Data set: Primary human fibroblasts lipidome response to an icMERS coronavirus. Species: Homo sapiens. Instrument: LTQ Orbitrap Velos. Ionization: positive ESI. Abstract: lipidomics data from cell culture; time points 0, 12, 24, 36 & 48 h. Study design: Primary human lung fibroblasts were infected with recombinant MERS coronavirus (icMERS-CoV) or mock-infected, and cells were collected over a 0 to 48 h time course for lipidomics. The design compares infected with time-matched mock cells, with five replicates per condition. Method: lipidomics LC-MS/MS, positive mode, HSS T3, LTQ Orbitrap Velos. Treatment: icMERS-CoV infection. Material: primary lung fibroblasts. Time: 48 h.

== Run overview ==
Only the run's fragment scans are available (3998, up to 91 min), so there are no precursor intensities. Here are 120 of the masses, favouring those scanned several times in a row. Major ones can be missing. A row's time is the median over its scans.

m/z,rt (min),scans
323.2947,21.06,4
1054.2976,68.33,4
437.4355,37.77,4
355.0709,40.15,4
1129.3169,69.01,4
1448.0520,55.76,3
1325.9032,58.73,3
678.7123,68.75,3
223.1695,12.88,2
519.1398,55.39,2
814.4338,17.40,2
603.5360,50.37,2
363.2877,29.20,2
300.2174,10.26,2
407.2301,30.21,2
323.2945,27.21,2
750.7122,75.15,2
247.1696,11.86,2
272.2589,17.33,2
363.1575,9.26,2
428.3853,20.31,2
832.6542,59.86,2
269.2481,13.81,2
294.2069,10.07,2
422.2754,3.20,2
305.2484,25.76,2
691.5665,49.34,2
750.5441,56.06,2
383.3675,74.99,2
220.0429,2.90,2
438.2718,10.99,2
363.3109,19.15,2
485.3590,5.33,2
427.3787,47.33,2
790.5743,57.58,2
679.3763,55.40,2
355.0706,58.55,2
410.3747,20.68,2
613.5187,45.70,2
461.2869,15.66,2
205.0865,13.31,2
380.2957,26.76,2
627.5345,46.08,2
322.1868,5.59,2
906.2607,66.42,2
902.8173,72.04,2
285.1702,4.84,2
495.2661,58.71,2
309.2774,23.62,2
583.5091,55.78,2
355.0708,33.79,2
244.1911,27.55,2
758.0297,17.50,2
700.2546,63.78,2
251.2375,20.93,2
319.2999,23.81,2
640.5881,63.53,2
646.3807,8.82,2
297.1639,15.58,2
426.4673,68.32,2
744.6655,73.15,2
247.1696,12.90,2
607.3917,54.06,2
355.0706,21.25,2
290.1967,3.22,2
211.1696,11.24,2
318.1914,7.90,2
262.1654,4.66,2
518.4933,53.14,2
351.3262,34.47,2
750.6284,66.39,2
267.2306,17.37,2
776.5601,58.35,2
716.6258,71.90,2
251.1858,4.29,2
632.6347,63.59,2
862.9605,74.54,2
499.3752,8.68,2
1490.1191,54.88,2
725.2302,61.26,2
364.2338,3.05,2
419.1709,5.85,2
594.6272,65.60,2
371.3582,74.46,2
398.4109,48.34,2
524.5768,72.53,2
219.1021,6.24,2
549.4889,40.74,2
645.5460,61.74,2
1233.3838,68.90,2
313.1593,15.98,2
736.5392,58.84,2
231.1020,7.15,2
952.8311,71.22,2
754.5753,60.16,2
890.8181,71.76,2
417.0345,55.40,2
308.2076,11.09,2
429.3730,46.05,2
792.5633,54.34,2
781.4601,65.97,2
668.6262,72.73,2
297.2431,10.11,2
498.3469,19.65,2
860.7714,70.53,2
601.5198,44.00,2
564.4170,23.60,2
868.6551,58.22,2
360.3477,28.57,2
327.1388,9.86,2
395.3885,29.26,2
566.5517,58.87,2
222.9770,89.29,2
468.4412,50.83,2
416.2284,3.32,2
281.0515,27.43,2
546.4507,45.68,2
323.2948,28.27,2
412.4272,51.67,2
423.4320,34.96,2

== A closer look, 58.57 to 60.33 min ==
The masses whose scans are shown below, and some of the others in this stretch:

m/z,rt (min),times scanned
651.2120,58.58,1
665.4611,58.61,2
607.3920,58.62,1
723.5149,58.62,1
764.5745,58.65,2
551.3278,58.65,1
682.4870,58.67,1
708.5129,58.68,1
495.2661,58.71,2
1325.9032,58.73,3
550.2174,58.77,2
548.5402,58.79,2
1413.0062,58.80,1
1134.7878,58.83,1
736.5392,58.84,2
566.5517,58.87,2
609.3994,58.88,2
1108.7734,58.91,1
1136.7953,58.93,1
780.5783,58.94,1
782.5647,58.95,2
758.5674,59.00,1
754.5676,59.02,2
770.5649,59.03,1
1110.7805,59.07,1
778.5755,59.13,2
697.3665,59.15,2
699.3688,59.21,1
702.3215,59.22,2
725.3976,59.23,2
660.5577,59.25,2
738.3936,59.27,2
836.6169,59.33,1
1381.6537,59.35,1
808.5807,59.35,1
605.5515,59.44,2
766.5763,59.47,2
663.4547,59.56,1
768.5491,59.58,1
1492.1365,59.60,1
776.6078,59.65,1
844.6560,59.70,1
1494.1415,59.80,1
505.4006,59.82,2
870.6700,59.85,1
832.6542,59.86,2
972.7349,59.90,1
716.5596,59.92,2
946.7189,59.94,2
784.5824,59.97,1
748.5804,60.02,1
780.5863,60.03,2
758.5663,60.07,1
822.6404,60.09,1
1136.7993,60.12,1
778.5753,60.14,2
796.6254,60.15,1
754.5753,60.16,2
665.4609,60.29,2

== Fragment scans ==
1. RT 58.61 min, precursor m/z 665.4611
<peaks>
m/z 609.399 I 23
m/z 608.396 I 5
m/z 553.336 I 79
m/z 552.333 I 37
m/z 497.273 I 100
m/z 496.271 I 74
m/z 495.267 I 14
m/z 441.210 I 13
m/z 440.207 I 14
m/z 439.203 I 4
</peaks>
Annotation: Best ion formula, uncertain: C42H64O4P+. The selected precursor is its M+2 isotope peak.

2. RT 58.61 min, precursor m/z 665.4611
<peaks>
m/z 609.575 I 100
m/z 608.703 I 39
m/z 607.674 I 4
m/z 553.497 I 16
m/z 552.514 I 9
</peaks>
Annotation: Best ion formula, uncertain: C42H64O4P+. The selected precursor is its M+2 isotope peak.

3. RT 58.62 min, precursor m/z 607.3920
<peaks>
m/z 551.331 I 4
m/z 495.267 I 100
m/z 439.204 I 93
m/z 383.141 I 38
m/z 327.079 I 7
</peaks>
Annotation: Ion C38H56O4P+, likely [M+H]+ of C38H55O4P; structure open. Likely class: Organic phosphoric acids and derivatives.
Annotated peaks:
551.331 = C34H48O4P+
495.267 = C30H40O4P+
439.204 = C26H32O4P+
383.141 = C22H24O4P+
327.079 = C18H16O4P+
Ranked candidates for C38H55O4P [M+H]+:
0.16 CC(C)(C)c1ccc(OP(=O)(Oc2ccc(C(C)(C)C)cc2C(C)(C)C)Oc2ccc(C(C)(C)C)cc2C(C)(C)C)cc1 (in silico)
0.04 (2-tert-butylphenyl) bis(2,4-ditert-butylphenyl) phosphate, CC(C)(C)c1ccc(OP(=O)(Oc2ccccc2C(C)(C)C)Oc2ccc(C(C)(C)C)cc2C(C)(C)C)c(C(C)(C)C)c1
0.80 not listed

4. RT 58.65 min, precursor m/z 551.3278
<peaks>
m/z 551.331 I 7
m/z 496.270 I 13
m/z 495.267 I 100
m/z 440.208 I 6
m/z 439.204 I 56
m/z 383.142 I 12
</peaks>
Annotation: Ion C34H48O4P+, likely [M+H]+ of C34H47O4P; structure open.
Annotated peaks:
551.331 = C34H48O4P+ (precursor)
495.267 = C30H40O4P+
439.204 = C26H32O4P+
383.142 = C22H24O4P+
Ranked candidates for C34H47O4P [M+H]+:
0.19 bis(2,4-ditert-butylphenyl) phenyl phosphate, CC(C)(C)c1ccc(OP(=O)(Oc2ccccc2)Oc2ccc(C(C)(C)C)cc2C(C)(C)C)c(C(C)(C)C)c1
0.03 CC(C)(C)c1ccc(OP(=O)(Oc2ccc(C(C)(C)C)cc2)Oc2ccc(C(C)(C)C)cc2C(C)(C)C)cc1 (in silico)
0.78 not listed

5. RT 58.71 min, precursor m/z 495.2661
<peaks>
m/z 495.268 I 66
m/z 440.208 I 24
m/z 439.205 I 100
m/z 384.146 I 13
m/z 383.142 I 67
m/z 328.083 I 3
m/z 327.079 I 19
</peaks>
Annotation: Ion formula C30H40O4P+; adduct and structure open. Likely class: Organic phosphoric acids and derivatives.
Annotated peaks:
495.268 = C30H40O4P+ (precursor)
439.205 = C26H32O4P+
383.142 = C22H24O4P+
327.079 = C18H16O4P+

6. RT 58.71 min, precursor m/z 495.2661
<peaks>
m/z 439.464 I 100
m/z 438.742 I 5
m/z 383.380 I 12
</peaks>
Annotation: Ion formula C30H40O4P+; adduct and structure open. A better scan would help confirm this. Some main peaks are unassigned, so the spectrum may be mixed.

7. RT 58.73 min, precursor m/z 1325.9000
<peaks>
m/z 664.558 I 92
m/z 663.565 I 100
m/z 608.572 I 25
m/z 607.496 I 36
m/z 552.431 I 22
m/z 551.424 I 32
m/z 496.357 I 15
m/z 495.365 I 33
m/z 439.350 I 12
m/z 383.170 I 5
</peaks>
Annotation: Best ion formula, uncertain: C84H127O8P2+. Another ion of the same compound would help confirm this. Some main peaks are unassigned, so the spectrum may be mixed.

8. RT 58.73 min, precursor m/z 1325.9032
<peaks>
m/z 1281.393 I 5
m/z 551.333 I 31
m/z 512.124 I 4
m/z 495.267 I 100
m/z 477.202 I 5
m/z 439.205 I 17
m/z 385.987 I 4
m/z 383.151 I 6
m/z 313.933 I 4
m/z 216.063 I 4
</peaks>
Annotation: [2M+H]+ of C42H63O4P, probably Tris(2,4-di-tert-butylphenyl)phosphate, CC(C)(C)c1ccc(OP(=O)(Oc2ccc(C(C)(C)C)cc2C(C)(C)C)Oc2ccc(C(C)(C)C)cc2C(C)(C)C)c(C(C)(C)C)c1. Another ion of the same compound would help confirm this.

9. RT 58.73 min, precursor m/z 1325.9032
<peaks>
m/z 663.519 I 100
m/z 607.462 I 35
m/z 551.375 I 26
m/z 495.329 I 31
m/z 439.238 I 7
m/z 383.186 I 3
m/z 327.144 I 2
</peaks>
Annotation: Ion formula C84H127O8P2+; adduct and structure open. Another ion of the same compound would help confirm this. Some main peaks are unassigned, so the spectrum may be mixed.

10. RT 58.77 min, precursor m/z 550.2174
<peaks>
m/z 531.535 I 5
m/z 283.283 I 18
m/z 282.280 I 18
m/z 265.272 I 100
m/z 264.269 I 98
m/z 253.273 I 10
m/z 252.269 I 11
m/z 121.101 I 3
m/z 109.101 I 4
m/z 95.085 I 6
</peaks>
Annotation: Likely siloxane background ion. A better scan would help confirm this.

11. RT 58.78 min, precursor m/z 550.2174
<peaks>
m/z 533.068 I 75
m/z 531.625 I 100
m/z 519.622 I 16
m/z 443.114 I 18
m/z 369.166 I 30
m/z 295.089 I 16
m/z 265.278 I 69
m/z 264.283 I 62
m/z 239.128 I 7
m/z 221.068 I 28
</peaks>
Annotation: Likely siloxane background ion. A better scan would help confirm this.

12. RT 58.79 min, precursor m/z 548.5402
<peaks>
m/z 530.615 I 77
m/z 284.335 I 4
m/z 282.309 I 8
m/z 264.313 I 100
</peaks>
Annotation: Ion formula C36H70NO2+; adduct and structure open. A better scan would help confirm this. Some main peaks are unassigned, so the spectrum may be mixed.

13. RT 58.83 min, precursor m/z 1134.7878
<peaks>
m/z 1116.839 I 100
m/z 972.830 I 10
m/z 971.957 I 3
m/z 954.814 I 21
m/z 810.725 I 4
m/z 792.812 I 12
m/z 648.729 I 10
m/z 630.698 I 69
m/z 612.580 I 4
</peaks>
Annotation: Best ion formula, uncertain: C60H112NO18+. A better scan would help confirm this.

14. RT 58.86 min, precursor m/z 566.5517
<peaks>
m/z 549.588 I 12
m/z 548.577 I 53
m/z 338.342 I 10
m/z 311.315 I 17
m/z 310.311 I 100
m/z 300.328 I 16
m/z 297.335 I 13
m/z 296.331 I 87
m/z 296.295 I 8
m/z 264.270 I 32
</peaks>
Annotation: Likely the lipid Cer 36:1;O2 (C36H71NO3, [M+H]+). A better scan would help confirm this.
Annotated peaks:
338.342 = C22H44NO+
310.311 = C20H40NO+
296.331 = C20H42N+
296.295 = C19H38NO+

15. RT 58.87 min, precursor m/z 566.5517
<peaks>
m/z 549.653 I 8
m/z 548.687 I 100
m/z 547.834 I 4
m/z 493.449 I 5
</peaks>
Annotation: Best ion formula, uncertain: C36H72NO3+. Some main peaks are unassigned, so the spectrum may be mixed.

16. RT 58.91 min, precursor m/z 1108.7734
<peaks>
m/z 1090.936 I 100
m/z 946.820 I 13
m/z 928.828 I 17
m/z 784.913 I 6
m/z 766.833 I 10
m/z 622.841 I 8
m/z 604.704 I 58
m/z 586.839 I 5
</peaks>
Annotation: Best ion formula, uncertain: C58H110NO18+. A better scan would help confirm this. Some main peaks are unassigned, so the spectrum may be mixed.

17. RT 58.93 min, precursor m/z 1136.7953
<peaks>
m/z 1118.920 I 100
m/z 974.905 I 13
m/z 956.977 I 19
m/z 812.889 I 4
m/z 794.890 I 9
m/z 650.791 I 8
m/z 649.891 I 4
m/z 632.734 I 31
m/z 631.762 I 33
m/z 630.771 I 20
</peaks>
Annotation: Best ion formula, uncertain: C60H112NO18+. The selected precursor is its M+2 isotope peak.

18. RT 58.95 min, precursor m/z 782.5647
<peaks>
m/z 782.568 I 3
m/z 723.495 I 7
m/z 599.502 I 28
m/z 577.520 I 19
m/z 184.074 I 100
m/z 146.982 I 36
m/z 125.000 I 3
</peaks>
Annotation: Ion formula C42H82NNaO8P+; adduct and structure open. Likely class: Glycerophospholipids.
Annotated peaks:
782.568 = C42H82NNaO8P+ (precursor)
723.495 = C39H73NaO8P+
146.982 = C2H5NaO4P+

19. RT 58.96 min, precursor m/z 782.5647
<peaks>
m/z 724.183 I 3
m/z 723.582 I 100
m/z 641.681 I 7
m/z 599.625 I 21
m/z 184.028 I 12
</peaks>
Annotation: Ion formula C42H82NNaO8P+; adduct and structure open. A better scan would help confirm this.

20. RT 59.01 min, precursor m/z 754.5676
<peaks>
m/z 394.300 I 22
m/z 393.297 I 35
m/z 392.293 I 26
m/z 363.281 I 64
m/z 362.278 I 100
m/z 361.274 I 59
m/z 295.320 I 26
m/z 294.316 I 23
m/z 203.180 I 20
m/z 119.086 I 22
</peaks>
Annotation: Small ions: 119.086 C9H11+.

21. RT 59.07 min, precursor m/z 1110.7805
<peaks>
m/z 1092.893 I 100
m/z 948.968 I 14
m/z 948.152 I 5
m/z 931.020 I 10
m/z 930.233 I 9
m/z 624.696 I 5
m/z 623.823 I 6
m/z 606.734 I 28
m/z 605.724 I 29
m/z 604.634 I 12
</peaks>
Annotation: Best ion formula, uncertain: C58H110NO18+. The selected precursor is its M+2 isotope peak.

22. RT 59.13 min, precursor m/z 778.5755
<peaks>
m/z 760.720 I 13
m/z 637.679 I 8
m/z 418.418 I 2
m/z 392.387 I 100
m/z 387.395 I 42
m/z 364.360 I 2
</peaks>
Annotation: Ion formula C45H81NO7P+; adduct and structure open. A better scan would help confirm this.

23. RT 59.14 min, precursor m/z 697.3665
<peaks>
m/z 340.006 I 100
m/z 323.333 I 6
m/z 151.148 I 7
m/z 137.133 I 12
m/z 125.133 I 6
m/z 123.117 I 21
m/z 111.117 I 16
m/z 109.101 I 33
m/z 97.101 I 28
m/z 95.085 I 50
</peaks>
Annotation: Small ions: 151.148 C11H19+, 137.133 C10H17+, 125.133 C9H17+, 123.117 C9H15+, 111.117 C8H15+, 109.101 C8H13+, 97.101 C7H13+, 95.085 C7H11+.

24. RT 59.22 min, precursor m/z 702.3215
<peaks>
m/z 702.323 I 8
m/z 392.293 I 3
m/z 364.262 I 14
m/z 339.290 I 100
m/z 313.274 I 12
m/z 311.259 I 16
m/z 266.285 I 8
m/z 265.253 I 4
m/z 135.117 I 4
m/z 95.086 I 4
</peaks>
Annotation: Ranked ion formulas (unconfirmed): C29H52NO18+, score 0.10.

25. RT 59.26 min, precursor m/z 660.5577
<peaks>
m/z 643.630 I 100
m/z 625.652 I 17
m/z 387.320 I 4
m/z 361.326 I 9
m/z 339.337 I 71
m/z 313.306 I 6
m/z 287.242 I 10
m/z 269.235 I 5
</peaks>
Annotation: Best ion formula, uncertain: C41H74NO5+. A better scan would help confirm this. Some main peaks are unassigned, so the spectrum may be mixed.

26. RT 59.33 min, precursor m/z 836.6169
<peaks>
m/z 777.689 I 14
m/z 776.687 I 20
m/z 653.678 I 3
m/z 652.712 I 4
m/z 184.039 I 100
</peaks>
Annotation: Ion C48H87NO8P+, likely [M+H]+ of C48H86NO8P; structure open.
Annotated peaks:
184.039 = C11H6NO2+

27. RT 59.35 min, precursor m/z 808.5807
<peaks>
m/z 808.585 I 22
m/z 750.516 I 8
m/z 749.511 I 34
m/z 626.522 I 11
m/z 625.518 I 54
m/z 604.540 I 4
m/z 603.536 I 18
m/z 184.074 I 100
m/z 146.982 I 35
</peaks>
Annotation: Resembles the [M+Na]+ spectrum of PC 36:1 (m/z 810.5983); the precursor differs by -H2. Likely C44H84NO8P, observed as [M+Na]+. Suggests two fewer hydrogens (one more ring or double bond). The formula is firmer than the structure.
Annotated peaks:
808.585 = C44H84NNaO8P+ (precursor)
749.511 = C41H75NaO8P+
603.536 = C39H71O4+
146.982 = C2H5NaO4P+

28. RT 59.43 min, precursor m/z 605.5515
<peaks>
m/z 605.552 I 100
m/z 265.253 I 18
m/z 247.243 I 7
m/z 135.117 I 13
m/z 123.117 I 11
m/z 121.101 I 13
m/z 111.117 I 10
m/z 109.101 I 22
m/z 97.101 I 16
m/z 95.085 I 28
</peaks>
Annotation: Ion C39H73O4+, likely [M+H-H2O]+ of C39H74O5; structure open. Likely class: Glycerolipids.
Annotated peaks:
605.552 = C39H73O4+ (precursor)
265.253 = C18H33O+
247.243 = C18H31+
135.117 = C10H15+
123.117 = C9H15+
121.101 = C9H13+
111.117 = C8H15+
109.101 = C8H13+
97.101 = C7H13+
95.085 = C7H11+

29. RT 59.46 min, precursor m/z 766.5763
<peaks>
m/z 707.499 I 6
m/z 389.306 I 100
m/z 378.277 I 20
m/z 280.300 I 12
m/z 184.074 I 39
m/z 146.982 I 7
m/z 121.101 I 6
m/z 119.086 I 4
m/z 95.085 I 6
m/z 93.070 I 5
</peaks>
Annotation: Ion formula C44H81NO7P+; adduct and structure open. Likely class: Glycerophospholipids.
Annotated peaks:
707.499 = C41H72O7P+
389.306 = C25H41O3+
378.277 = C19H41NO4P+
280.300 = C19H38N+
184.074 = C5H15NO4P+
121.101 = C9H13+
95.085 = C7H11+
93.070 = C7H9+

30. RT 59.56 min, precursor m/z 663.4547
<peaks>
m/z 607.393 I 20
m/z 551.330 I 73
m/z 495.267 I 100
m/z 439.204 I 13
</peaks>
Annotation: [M+H]+ of C42H63O4P, probably Tris(2,4-di-tert-butylphenyl)phosphate, CC(C)(C)c1ccc(OP(=O)(Oc2ccc(C(C)(C)C)cc2C(C)(C)C)Oc2ccc(C(C)(C)C)cc2C(C)(C)C)c(C(C)(C)C)c1. Likely class: Organic phosphoric acids and derivatives.
Annotated peaks:
607.393 = C38H56O4P+
551.330 = C34H48O4P+
495.267 = C30H40O4P+
439.204 = C26H32O4P+
Ranked candidates for C42H63O4P [M+H]+:
0.80 Tris(2,4-di-tert-butylphenyl)phosphate, CC(C)(C)c1ccc(OP(=O)(Oc2ccc(C(C)(C)C)cc2C(C)(C)C)Oc2ccc(C(C)(C)C)cc2C(C)(C)C)c(C(C)(C)C)c1
0.04 tris(3,5-ditert-butylphenyl) phosphate, CC(C)(C)c1cc(OP(=O)(Oc2cc(C(C)(C)C)cc(C(C)(C)C)c2)Oc2cc(C(C)(C)C)cc(C(C)(C)C)c2)cc(C(C)(C)C)c1
0.16 not listed

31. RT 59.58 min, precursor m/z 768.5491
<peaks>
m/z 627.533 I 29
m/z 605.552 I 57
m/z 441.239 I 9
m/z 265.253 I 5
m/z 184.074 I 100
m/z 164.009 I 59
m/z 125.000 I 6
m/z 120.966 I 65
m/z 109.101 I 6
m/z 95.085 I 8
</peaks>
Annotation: Ion formula C41H80NNaO8P+; adduct and structure open. Likely class: Glycerophospholipids.
Annotated peaks:
627.533 = C39H72NaO4+
605.552 = C39H73O4+
441.239 = C21H39NaO6P+
265.253 = C18H33O+
164.009 = C2H8NNaO4P+
109.101 = C8H13+
95.085 = C7H11+

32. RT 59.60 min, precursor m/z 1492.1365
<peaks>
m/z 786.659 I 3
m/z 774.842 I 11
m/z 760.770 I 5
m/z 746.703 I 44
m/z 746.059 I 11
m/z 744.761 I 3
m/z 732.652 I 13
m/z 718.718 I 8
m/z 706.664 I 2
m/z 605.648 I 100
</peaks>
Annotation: Best ion formula, uncertain: C82H161N2O16P2+. Another ion of the same compound would help confirm this. Some main peaks are unassigned, so the spectrum may be mixed.

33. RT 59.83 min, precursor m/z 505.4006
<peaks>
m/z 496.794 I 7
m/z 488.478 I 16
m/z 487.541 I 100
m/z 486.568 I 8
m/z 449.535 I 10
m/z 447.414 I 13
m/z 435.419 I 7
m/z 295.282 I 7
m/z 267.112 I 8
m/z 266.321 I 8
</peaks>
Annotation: Best ion formula, uncertain: C30H53N2O4+. A better scan would help confirm this. Some main peaks are unassigned, so the spectrum may be mixed.

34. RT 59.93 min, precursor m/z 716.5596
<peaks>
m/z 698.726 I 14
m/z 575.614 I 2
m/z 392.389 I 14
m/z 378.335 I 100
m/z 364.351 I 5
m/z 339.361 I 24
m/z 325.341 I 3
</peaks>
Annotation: Ion formula C40H79NO7P+; adduct and structure open. A better scan would help confirm this.

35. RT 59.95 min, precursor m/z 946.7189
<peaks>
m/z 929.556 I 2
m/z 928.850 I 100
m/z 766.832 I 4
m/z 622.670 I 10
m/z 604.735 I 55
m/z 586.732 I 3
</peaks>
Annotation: Ion formula C52H100NO13+; adduct and structure open. A better scan would help confirm this. Some main peaks are unassigned, so the spectrum may be mixed.

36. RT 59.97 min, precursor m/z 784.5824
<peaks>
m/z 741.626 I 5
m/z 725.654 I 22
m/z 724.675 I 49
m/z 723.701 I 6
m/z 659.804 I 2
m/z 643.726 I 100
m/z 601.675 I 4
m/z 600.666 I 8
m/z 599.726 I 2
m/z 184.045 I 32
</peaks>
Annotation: Best ion formula, uncertain: C44H83NO8P+. A better scan would help confirm this. Some main peaks are unassigned, so the spectrum may be mixed.

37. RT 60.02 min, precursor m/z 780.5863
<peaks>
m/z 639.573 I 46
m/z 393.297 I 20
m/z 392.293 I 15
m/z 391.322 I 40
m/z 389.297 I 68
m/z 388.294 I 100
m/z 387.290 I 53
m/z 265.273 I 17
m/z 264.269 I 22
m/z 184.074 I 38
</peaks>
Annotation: Best ion formula, uncertain: C45H81NO7P+. The selected precursor is its M+2 isotope peak.

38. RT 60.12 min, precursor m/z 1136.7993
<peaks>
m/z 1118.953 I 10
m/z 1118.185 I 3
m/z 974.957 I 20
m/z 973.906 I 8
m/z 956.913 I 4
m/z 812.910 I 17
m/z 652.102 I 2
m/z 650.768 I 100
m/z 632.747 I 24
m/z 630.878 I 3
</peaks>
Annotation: Best ion formula, uncertain: C60H114NO18+. A better scan would help confirm this.

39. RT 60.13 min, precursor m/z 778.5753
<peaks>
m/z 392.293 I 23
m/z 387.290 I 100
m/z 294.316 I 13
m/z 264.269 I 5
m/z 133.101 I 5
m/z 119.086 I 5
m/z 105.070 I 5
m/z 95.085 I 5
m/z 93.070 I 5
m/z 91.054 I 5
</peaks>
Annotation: Ion formula C45H81NO7P+; adduct and structure open. Likely class: Glycerophospholipids.
Annotated peaks:
392.293 = C20H43NO4P+
387.290 = C25H39O3+
294.316 = C20H40N+
264.269 = C18H34N+
133.101 = C10H13+
119.086 = C9H11+
105.070 = C8H9+
95.085 = C7H11+
93.070 = C7H9+
91.054 = C7H7+

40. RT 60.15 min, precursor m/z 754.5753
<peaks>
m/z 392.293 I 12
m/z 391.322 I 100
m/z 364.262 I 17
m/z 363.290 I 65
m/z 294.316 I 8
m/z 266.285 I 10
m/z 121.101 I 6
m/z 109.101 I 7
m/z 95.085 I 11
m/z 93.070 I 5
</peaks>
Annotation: Ion formula C43H81NO7P+; adduct and structure open. Likely class: Glycerophospholipids.
Annotated peaks:
392.293 = C20H43NO4P+
391.322 = C25H43O3+
364.262 = C18H39NO4P+
363.290 = C23H39O3+
294.316 = C20H40N+
266.285 = C18H36N+
121.101 = C9H13+
109.101 = C8H13+
95.085 = C7H11+
93.070 = C7H9+

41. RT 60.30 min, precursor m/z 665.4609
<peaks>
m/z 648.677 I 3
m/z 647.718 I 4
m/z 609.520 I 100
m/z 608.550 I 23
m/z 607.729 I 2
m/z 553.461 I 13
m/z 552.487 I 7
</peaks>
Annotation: Best ion formula, uncertain: C42H64O4P+. The selected precursor is its M+2 isotope peak.

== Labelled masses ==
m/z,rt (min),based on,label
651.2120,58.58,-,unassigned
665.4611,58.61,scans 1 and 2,perhaps an isotope peak of C42H64O4P+
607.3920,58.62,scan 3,probably C38H55O4P [M+H]+
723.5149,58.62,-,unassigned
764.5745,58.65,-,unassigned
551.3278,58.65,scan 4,probably C34H47O4P [M+H]+
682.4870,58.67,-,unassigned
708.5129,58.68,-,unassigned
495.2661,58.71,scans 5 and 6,C30H40O4P+
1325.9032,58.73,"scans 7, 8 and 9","likely Tris(2,4-di-tert-butylphenyl)phosphate, C42H63O4P [2M+H]+, usually a lab contaminant"
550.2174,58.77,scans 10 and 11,probably a siloxane background ion
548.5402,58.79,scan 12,probably C36H70NO2+ (the spectrum may be mixed)
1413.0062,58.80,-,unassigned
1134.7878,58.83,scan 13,tentatively C60H112NO18+
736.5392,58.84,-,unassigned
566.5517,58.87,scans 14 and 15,"likely Cer 36:1;O2, C36H71NO3 [M+H]+"
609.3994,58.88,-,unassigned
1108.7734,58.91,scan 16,tentatively C58H110NO18+ (the spectrum may be mixed)
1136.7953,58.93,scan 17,perhaps an isotope peak of C60H112NO18+
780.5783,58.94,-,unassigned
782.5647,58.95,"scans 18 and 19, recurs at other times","C42H82NNaO8P+ (perhaps background, or a peak's tail)"
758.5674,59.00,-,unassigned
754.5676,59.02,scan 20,unassigned
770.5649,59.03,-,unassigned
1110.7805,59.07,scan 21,perhaps an isotope peak of C58H110NO18+
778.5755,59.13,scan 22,probably C45H81NO7P+
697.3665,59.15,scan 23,unassigned
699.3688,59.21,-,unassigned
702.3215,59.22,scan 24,unassigned
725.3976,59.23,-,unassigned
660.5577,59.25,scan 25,tentatively C41H74NO5+ (the spectrum may be mixed)
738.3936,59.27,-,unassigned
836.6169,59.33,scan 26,probably C48H86NO8P [M+H]+
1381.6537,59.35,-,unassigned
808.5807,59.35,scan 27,probably C44H84NO8P [M+Na]+
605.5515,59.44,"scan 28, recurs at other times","probably C39H74O5 [M+H-H2O]+ (perhaps background, or a peak's tail)"
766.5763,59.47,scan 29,C44H81NO7P+
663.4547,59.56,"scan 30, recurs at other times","likely Tris(2,4-di-tert-butylphenyl)phosphate, C42H63O4P [M+H]+, usually a lab contaminant (perhaps background, or a peak's tail)"
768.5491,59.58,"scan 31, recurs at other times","C41H80NNaO8P+ (perhaps background, or a peak's tail)"
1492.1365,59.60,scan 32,tentatively C82H161N2O16P2+ (the spectrum may be mixed)
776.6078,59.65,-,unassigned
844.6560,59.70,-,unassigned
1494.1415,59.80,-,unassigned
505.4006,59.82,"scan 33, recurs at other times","tentatively C30H53N2O4+ (the spectrum may be mixed) (perhaps background, or a peak's tail)"
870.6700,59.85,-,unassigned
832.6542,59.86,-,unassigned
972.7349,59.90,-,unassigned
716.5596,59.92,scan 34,probably C40H79NO7P+
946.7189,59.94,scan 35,probably C52H100NO13+ (the spectrum may be mixed)
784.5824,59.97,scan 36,tentatively C44H83NO8P+ (the spectrum may be mixed)
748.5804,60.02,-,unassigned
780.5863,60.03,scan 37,perhaps an isotope peak of C45H81NO7P+
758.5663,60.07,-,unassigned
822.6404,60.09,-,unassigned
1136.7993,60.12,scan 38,tentatively C60H114NO18+
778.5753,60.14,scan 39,C45H81NO7P+
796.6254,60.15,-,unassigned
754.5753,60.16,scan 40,C43H81NO7P+
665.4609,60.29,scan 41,perhaps an isotope peak of C42H64O4P+